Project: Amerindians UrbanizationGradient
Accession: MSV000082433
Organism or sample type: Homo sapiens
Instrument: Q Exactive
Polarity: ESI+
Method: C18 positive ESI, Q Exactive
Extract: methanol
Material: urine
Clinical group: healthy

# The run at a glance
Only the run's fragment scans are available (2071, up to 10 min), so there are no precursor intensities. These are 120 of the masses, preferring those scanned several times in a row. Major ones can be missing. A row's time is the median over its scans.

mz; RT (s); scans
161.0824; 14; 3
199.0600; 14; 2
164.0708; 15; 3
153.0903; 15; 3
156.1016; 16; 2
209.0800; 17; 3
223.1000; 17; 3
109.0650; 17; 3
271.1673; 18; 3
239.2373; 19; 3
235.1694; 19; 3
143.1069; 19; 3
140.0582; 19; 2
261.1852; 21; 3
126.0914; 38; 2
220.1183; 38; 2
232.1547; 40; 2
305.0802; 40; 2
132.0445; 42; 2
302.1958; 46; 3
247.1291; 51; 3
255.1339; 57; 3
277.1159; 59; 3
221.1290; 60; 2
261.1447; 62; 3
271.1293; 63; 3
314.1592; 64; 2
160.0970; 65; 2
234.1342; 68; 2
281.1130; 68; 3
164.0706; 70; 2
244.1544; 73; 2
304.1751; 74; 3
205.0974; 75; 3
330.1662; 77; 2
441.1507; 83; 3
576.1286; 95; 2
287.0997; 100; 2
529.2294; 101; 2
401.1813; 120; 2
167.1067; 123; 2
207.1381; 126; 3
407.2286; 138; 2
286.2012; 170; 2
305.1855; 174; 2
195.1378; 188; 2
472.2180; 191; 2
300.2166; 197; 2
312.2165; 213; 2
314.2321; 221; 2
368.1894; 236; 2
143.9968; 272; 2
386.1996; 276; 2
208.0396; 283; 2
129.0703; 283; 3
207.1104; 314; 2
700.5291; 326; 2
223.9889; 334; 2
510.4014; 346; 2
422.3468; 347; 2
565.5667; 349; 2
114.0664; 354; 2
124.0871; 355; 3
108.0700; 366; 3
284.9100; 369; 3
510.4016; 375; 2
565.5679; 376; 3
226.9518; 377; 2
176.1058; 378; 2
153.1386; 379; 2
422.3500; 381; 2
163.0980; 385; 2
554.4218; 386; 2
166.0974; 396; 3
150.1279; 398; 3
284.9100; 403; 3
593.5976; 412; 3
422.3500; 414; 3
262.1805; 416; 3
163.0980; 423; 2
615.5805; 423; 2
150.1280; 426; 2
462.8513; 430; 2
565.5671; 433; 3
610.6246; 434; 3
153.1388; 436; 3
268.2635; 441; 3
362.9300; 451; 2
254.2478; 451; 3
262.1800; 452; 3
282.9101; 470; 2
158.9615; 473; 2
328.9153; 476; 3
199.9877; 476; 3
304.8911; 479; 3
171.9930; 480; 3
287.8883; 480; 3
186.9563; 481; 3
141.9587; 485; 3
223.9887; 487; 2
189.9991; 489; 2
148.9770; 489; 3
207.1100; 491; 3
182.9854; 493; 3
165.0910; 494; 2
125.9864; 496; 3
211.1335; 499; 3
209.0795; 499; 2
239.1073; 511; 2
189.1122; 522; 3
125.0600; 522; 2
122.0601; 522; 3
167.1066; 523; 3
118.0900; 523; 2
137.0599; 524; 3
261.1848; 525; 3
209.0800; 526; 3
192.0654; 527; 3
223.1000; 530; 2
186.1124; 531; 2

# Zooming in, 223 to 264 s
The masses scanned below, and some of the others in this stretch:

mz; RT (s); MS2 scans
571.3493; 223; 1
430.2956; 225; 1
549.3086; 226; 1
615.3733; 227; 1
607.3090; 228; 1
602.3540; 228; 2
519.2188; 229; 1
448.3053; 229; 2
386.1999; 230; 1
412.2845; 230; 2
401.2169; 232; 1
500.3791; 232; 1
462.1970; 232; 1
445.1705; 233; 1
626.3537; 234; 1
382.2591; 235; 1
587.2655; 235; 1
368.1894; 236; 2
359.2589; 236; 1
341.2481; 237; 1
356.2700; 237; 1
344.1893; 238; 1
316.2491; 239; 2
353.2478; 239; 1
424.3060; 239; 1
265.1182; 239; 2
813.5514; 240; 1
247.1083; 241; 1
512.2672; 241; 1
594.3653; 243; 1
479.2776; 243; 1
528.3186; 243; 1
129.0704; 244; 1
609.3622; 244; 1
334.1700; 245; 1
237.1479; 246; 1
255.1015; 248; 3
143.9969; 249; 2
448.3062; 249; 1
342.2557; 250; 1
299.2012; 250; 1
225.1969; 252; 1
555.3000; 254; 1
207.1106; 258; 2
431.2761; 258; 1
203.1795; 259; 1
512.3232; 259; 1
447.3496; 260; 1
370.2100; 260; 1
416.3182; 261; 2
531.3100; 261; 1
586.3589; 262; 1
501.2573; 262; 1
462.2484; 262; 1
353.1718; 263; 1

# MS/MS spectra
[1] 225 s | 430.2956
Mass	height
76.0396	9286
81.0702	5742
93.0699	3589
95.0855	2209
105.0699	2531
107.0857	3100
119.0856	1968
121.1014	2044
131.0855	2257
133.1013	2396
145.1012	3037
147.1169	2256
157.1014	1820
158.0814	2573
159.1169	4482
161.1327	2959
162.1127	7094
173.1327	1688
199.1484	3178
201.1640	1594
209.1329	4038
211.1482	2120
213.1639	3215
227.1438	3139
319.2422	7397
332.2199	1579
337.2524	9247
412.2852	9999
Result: [M+H-2H2O]+, C26H43NO6, OC1CCC2(C)C(C1)CC(O)C1C2CC(O)C2(C)C(C(C)CCC(=O)NCC(=O)O)CCC12, glycocholic acid [level 2]. Class: Lipids and lipid-like molecules > Steroids and steroid derivatives.
Peak assignments: 76.0396 = C2H6NO2+; 81.0702 = C6H9+; 93.0699 = C7H9+; 95.0855 = C7H11+; 105.0699 = C8H9+; 107.0857 = C8H11+; 119.0856 = C9H11+; 121.1014 = C9H13+; 131.0855 = C10H11+; 133.1013 = C10H13+; 145.1012 = C11H13+; 147.1169 = C11H15+; 157.1014 = C12H13+; 158.0814 = C7H12NO3+ from *C(C)CCC(=O)NCC(=O)O; 159.1169 = C12H15+; 161.1327 = C12H17+; 173.1327 = C13H17+; 199.1484 = C15H19+; 201.1640 = C15H21+; 209.1329 = C16H17+; 211.1482 = C16H19+; 213.1639 = C16H21+; 227.1438 = C16H19O+; 319.2422 = C24H31+; 337.2524 = C24H33O+ (C2H7NO3 lost); 412.2852 = C26H38NO3+ (H2O lost)

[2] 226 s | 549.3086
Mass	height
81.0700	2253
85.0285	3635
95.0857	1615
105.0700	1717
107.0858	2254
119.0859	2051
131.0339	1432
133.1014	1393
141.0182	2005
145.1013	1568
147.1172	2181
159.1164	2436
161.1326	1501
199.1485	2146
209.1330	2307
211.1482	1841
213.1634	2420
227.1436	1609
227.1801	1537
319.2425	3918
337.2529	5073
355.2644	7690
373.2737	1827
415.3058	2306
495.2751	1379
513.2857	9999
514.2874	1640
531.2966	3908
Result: Ion formula C30H45O9+; adduct and structure open. (p = 0.99). Likely class: Steroids and steroid derivatives.
Peak assignments: 81.0700 = C6H9+; 85.0285 = C4H5O2+; 95.0857 = C7H11+; 105.0700 = C8H9+; 107.0858 = C8H11+; 119.0859 = C9H11+; 131.0339 = C5H7O4+; 133.1014 = C10H13+; 141.0182 = C6H5O4+; 145.1013 = C11H13+; 147.1172 = C11H15+; 159.1164 = C12H15+; 161.1326 = C12H17+; 199.1485 = C15H19+; 209.1330 = C16H17+; 211.1482 = C16H19+; 213.1634 = C16H21+; 227.1436 = C16H19O+; 227.1801 = C17H23+; 319.2425 = C24H31+; 337.2529 = C24H33O+; 355.2644 = C24H35O2+ (C6H10O7 lost); 373.2737 = C24H37O3+ (C6H8O6 lost); 495.2751 = C30H39O6+ (3 H2O lost); 513.2857 = C30H41O7+ (2 H2O lost); 531.2966 = C30H43O8+ (H2O lost)

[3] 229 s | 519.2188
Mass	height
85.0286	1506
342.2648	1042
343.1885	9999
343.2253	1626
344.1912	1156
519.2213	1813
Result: Ion C25H36NaO10+, likely [M+Na]+ of C25H36O10; structure open. (p = 0.95).
Peak assignments: 85.0286 = C4H5O2+; 343.1885 = C19H28NaO4+ (C6H8O6 lost); 343.2253 = C20H32NaO3+ (C5H4O7 lost); 519.2213 = C25H36NaO10+ precursor
Structure candidates for C25H36O10 [M+Na]+, most likely first: 0.10 alpha-CMBHC glucuronide, Cc1c(C)c2c(c(C)c1OC1OC(C(=O)O)C(O)C(O)C1O)CCC(C)(CCCC(C)C(=O)O)O2; 0.90 other

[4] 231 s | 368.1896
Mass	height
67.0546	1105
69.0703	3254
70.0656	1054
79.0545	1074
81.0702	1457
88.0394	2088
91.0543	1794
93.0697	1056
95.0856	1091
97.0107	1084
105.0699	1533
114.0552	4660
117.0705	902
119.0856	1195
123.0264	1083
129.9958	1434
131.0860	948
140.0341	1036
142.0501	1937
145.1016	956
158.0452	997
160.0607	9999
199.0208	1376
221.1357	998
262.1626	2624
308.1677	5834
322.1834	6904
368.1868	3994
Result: Ion C19H30NO4S+, likely [M+H]+ of C19H29NO4S; structure open. (p = 0.75).
Peak assignments: 67.0546 = C5H7+; 69.0703 = C5H9+; 70.0656 = C4H8N+; 79.0545 = C6H7+; 81.0702 = C6H9+; 88.0394 = C3H6NO2+; 91.0543 = C7H7+; 93.0697 = C7H9+; 95.0856 = C7H11+; 97.0107 = C5H5S+; 105.0699 = C8H9+; 114.0552 = C5H8NO2+; 117.0705 = C9H9+; 119.0856 = C9H11+; 123.0264 = C7H7S+; 129.9958 = C4H4NO2S+; 131.0860 = C10H11+; 140.0341 = C6H6NO3+; 142.0501 = C6H8NO3+; 145.1016 = C11H13+; 158.0452 = C6H8NO4+; 160.0607 = C6H10NO4+; 199.0208 = C12H7OS+; 262.1626 = C16H24NS+ (C3H6O4 lost); 308.1677 = C17H26NO2S+ (C2H4O2 lost); 322.1834 = C18H28NO2S+ (CH2O2 lost); 368.1868 = C19H30NO4S+ precursor

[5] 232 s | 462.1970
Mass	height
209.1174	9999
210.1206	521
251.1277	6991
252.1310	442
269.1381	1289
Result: Ion C20H32NO11+, likely [M+NH4]+ of C20H28O11; structure open. (p = 0.99).
Peak assignments: 209.1174 = C12H17O3+; 251.1277 = C14H19O4+; 269.1381 = C14H21O5+ (C6H11NO6 lost)

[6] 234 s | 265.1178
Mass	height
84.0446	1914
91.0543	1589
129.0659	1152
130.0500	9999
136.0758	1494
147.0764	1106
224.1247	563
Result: Putatively Phenylacetylglutamine (C13H16N2O4, [M+H]+): NC(=O)CCC(NC(=O)Cc1ccccc1)C(=O)O Regioisomers cannot be ruled out by MS2. Belongs to Organic acids and derivatives / Carboxylic acids and derivatives.
Peak assignments: 84.0446 = C4H6NO+ (C9H11NO3 lost); 91.0543 = C7H7+ benzyl/tropylium; 129.0659 = C5H9N2O2+ (C8H8O2 lost); 130.0500 = C5H8NO3+ from *C(CCC(N)=O)C(=O)O; 136.0758 = C8H10NO+ from *NC(=O)Cc1ccccc1; 147.0764 = C5H11N2O3+ from *NC(CCC(N)=O)C(=O)O

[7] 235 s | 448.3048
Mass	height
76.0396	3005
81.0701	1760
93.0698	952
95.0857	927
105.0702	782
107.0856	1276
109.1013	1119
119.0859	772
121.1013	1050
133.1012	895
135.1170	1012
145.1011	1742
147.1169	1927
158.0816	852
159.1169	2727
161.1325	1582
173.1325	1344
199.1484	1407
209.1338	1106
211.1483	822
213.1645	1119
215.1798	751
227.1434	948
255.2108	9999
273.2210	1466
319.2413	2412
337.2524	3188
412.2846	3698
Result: Appears at about the same time as scan 1, and together they fit one molecule, C26H43NO6, as [M+H-2H2O]+ there and [M+H-H2O]+ here. So this ion is probably C26H42NO5+.
Peak assignments: 76.0396 = C2H6NO2+; 81.0701 = C6H9+; 93.0698 = C7H9+; 95.0857 = C7H11+; 105.0702 = C8H9+; 107.0856 = C8H11+; 109.1013 = C8H13+; 119.0859 = C9H11+; 121.1013 = C9H13+; 133.1012 = C10H13+; 135.1170 = C10H15+; 145.1011 = C11H13+; 147.1169 = C11H15+; 158.0816 = C7H12NO3+; 159.1169 = C12H15+; 161.1325 = C12H17+; 173.1325 = C13H17+; 199.1484 = C15H19+; 209.1338 = C16H17+; 211.1483 = C16H19+; 213.1645 = C16H21+; 215.1798 = C16H23+; 227.1434 = C16H19O+; 255.2108 = C19H27+ (C7H15NO5 lost); 273.2210 = C19H29O+ (C7H13NO4 lost); 319.2413 = C24H31+; 337.2524 = C24H33O+; 412.2846 = C26H38NO3+ (2 H2O lost)

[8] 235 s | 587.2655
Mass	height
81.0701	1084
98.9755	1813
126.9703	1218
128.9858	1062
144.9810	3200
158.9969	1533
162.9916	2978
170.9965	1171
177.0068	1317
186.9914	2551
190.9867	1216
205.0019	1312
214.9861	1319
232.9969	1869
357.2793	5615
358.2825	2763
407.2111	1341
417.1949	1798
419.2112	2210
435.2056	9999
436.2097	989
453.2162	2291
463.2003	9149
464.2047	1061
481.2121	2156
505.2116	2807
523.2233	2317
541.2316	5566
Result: Low-mass fragments fit 81.0701 C6H9+.

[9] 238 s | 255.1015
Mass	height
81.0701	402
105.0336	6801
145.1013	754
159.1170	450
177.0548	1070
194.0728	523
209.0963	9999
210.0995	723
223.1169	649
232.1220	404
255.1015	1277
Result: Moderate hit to Ketoprofen, CC(C(=O)O)c1cccc(C(=O)c2ccccc2)c1; C16H14O3 as [M+H]+. The formula is firmer than the structure. Class: Benzenoids / Benzene and substituted derivatives.
Peak assignments: 105.0336 = C7H5O+ (C9H10O2 lost); 177.0548 = C10H9O3+ (C6H6 lost); 209.0963 = C15H13O+ (CH2O2 lost); 255.1015 = C16H15O3+ precursor

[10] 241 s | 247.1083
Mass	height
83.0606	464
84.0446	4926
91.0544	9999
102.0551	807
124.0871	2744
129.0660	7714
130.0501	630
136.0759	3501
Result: Putatively Antineoplaston A10 (C13H14N2O3, [M+H]+): O=C1CCC(NC(=O)Cc2ccccc2)C(=O)N1. Class: Organic acids and derivatives > Carboxylic acids and derivatives.
Peak assignments: 83.0606 = C4H7N2+ (C9H8O3 lost); 84.0446 = C4H6NO+ (C9H9NO2 lost); 91.0544 = C7H7+ benzyl/tropylium; 129.0660 = C5H9N2O2+ from *NC1CCC(=O)NC1=O; 136.0759 = C8H10NO+ from *NC(=O)Cc1ccccc1

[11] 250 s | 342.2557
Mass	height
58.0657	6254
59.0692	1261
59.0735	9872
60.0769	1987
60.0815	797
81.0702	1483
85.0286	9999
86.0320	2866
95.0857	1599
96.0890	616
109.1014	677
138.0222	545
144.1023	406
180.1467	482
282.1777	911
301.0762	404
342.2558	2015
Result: Low-mass fragments fit 109.1014 C8H13+, 95.0857 C7H11+, 85.0286 C4H5O2+, 81.0702 C6H9+, 60.0815 C3H10N+, 58.0657 C3H8N+.

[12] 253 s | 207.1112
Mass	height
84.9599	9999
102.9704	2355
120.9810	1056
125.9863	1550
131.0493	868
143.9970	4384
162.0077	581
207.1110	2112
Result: Tentative composition C9H16N2NaO2+. Another ion of the same compound would help confirm this. Much of the strong signal is not assigned to this ion.

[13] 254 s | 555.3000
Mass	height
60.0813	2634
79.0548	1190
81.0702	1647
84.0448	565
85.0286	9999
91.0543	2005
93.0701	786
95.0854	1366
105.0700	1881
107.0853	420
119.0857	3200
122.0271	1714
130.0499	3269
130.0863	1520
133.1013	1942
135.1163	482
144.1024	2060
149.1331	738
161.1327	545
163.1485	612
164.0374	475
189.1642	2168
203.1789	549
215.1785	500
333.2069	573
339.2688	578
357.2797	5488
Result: Low-mass fragments fit 163.1485 C12H19+, 161.1327 C12H17+, 149.1331 C11H17+, 144.1024 C7H14NO2+, 133.1013 C10H13+, 130.0499 C5H8NO3+, 119.0857 C9H11+, 105.0700 C8H9+, 95.0854 C7H11+, 93.0701 C7H9+, 91.0543 C7H7+, 85.0286 C4H5O2+, 84.0448 C4H6NO+, 81.0702 C6H9+, 79.0548 C6H7+, 60.0813 C3H10N+.

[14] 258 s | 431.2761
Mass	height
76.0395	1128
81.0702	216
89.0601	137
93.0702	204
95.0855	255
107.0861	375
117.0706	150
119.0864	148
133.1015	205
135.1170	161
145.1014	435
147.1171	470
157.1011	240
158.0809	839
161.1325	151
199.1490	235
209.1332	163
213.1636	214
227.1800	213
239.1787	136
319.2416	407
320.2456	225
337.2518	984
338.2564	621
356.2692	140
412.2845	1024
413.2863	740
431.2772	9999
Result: Tentative composition C24H40NaO5+. (p = 0.75).
Peak assignments: 81.0702 = C6H9+; 93.0702 = C7H9+; 95.0855 = C7H11+; 107.0861 = C8H11+; 117.0706 = C9H9+; 119.0864 = C9H11+; 133.1015 = C10H13+; 135.1170 = C10H15+; 145.1014 = C11H13+; 147.1171 = C11H15+; 157.1011 = C12H13+; 161.1325 = C12H17+; 199.1490 = C15H19+; 209.1332 = C16H17+; 213.1636 = C16H21+; 227.1800 = C17H23+; 356.2692 = C22H37NaO2+•; 431.2772 = C24H40NaO5+ precursor

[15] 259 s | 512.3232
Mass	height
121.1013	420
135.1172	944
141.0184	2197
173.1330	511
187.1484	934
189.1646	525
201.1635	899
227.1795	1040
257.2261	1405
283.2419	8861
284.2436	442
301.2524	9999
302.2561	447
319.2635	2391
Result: Ion C27H46NO8+, likely [M+NH4]+ of C27H42O8; structure open. (p = 0.85). Likely class: Steroids and steroid derivatives. This scan alone may not settle the call.
Peak assignments: 121.1013 = C9H13+; 135.1172 = C10H15+; 141.0184 = C6H5O4+; 173.1330 = C13H17+; 187.1484 = C14H19+; 189.1646 = C14H21+; 201.1635 = C15H21+; 227.1795 = C17H23+; 257.2261 = C19H29+; 283.2419 = C21H31+; 301.2524 = C21H33O+; 319.2635 = C21H35O2+ (C6H11NO6 lost)
Structure candidates for C27H42O8 [M+NH4]+, most likely first: 0.15 CC(=O)C1CCC2C3CCC4CC(OC5OC(C(=O)O)C(O)C(O)C5O)CCC4(C)C3CCC12C (in silico); 0.85 other

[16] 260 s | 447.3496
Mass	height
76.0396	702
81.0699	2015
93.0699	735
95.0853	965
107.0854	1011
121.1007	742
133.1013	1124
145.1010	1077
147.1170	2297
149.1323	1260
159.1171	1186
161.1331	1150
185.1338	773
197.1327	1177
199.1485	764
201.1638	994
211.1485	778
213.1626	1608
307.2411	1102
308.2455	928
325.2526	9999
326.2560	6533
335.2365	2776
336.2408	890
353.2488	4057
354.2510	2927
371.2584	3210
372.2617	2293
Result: Low-mass fragments fit 161.1331 C12H17+, 159.1171 C12H15+, 149.1323 C11H17+, 147.1170 C11H15+, 145.1010 C11H13+, 133.1013 C10H13+, 121.1007 C9H13+, 107.0854 C8H11+, 95.0853 C7H11+, 93.0699 C7H9+, 81.0699 C6H9+, 76.0396 C2H6NO2+.

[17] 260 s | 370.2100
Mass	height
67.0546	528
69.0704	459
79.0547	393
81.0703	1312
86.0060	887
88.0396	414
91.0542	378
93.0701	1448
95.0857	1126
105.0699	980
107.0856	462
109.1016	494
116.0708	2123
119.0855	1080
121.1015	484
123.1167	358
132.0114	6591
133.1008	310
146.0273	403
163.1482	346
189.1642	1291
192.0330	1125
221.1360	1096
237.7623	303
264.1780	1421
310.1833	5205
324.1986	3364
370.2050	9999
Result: Low-mass fragments fit 163.1482 C12H19+, 123.1167 C9H15+, 121.1015 C9H13+, 119.0855 C9H11+, 116.0708 C5H10NO2+, 109.1016 C8H13+, 107.0856 C8H11+, 105.0699 C8H9+, 95.0857 C7H11+, 93.0701 C7H9+, 91.0542 C7H7+, 88.0396 C3H6NO2+, 81.0703 C6H9+, 79.0547 C6H7+, 69.0704 C5H9+, 67.0546 C5H7+.

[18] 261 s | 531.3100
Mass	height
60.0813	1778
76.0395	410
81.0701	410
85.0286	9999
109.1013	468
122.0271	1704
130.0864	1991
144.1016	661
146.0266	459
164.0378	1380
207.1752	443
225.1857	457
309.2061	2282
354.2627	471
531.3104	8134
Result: Ranked ion formulas (unconfirmed): C26H47N2O7S+ 0.42. Low-mass fragments fit 130.0864 C6H12NO2+, 85.0286 C4H5O2+, 60.0813 C3H10N+.

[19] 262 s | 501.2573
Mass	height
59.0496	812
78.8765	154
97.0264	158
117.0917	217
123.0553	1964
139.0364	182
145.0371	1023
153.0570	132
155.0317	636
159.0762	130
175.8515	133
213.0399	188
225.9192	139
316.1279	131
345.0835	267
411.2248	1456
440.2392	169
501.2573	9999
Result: Tentative composition C25H38N2NaO7+. Another ion of the same compound would help confirm this. (p = 0.59).
Peak assignments: 59.0496 = C3H7O+; 97.0264 = C3H6NaO2+; 117.0917 = C6H13O2+; 123.0553 = C6H7N2O+; 139.0364 = C5H8NaO3+; 145.0371 = C6H6N2NaO+; 155.0317 = C5H8NaO4+; 159.0762 = C6H11N2O3+; 213.0399 = C9H9O6+; 345.0835 = C15H16NNaO7+•; 411.2248 = C22H32N2NaO4+ (C3H6O3 lost); 440.2392 = C24H35NNaO5+ (CH3NO2 lost); 501.2573 = C25H38N2NaO7+ precursor

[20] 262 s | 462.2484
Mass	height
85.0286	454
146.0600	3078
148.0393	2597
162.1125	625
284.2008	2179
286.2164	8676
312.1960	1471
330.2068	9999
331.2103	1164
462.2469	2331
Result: Tentative composition C25H36NO7+. Another ion of the same compound would help confirm this. (p = 0.71).
Peak assignments: 85.0286 = C4H5O2+; 146.0600 = C9H8NO+; 148.0393 = C8H6NO2+; 162.1125 = C7H16NO3+; 284.2008 = C19H26NO+ (C6H10O6 lost); 286.2164 = C19H28NO+ (C6H8O6 lost); 312.1960 = C20H26NO2+ (C5H10O5 lost); 330.2068 = C20H28NO3+ (C5H8O4 lost); 462.2469 = C25H36NO7+ precursor

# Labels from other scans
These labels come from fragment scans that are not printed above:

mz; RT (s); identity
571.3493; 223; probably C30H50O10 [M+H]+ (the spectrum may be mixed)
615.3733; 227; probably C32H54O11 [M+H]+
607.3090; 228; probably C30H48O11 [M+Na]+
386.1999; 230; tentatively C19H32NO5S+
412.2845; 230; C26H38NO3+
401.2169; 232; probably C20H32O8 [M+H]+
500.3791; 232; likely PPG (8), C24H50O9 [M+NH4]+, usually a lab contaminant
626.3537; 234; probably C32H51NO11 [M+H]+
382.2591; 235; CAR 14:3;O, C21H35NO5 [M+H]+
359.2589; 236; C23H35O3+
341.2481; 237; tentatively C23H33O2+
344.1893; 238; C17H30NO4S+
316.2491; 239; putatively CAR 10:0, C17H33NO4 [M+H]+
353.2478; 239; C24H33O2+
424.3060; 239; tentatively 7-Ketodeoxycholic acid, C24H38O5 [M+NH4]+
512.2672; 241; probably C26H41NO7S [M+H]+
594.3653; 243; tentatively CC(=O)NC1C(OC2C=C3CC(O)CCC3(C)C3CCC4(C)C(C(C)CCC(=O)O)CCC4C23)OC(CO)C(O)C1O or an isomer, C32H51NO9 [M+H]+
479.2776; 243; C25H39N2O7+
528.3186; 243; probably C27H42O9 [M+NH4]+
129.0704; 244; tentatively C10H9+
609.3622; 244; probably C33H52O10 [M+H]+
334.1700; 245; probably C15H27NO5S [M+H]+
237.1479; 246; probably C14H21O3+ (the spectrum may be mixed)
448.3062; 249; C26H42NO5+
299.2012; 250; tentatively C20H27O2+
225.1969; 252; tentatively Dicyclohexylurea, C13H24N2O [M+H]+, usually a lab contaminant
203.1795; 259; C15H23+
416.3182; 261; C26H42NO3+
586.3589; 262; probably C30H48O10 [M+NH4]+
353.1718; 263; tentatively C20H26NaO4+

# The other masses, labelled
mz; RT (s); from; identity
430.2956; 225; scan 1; putatively glycocholic acid, C26H43NO6 [M+H-2H2O]+
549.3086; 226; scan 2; C30H45O9+
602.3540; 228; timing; probably [M+NH4]+ of the molecule that gives 607.3090 (C30H48O11)
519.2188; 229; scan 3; probably C25H36O10 [M+Na]+
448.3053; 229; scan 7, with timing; probably [M+H-H2O]+ of the molecule that gives 430.2956 (putatively glycocholic acid)
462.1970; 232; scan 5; probably C20H28O11 [M+NH4]+
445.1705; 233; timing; probably [M+H]+ of the molecule that gives 462.1970 (C20H28O11)
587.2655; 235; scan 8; unlabelled
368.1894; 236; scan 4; probably C19H29NO4S [M+H]+
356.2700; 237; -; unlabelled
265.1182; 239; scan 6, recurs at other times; putatively Phenylacetylglutamine, C13H16N2O4 [M+H]+ (perhaps background, or a peak's tail)
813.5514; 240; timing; probably [2M+H]+ of the molecule that gives 424.3060 (tentatively 7-Ketodeoxycholic acid)
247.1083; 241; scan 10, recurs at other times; putatively Antineoplaston A10, C13H14N2O3 [M+H]+ (perhaps background, or a peak's tail)
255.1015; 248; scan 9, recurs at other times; tentatively Ketoprofen or an isomer, C16H14O3 [M+H]+ (perhaps background, or a peak's tail)
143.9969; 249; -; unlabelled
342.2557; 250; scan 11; unlabelled
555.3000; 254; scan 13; unlabelled
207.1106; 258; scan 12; tentatively C9H16N2NaO2+ (the spectrum may be mixed)
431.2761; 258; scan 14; tentatively C24H40NaO5+
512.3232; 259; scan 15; probably C27H42O8 [M+NH4]+
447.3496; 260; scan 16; unlabelled
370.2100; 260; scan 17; unlabelled
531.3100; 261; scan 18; unlabelled
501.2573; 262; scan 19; tentatively C25H38N2NaO7+
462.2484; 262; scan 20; tentatively C25H36NO7+

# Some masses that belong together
- At 225 s, 2 masses probably come from one molecule, putatively glycocholic acid (C26H43NO6): 430.2956 [M+H-2H2O]+ and 448.3053 [M+H-H2O]+.
- At 228 s, 2 masses probably come from one molecule, C30H48O11: 607.3090 [M+Na]+ and 602.3540 [M+NH4]+.
- At 232 s, 2 masses probably come from one molecule, C20H28O11: 462.1970 [M+NH4]+ and 445.1705 [M+H]+.
- At 239 s, 2 masses probably come from one molecule, tentatively 7-Ketodeoxycholic acid (C24H38O5): 424.3060 [M+NH4]+ and 813.5514 [2M+H]+.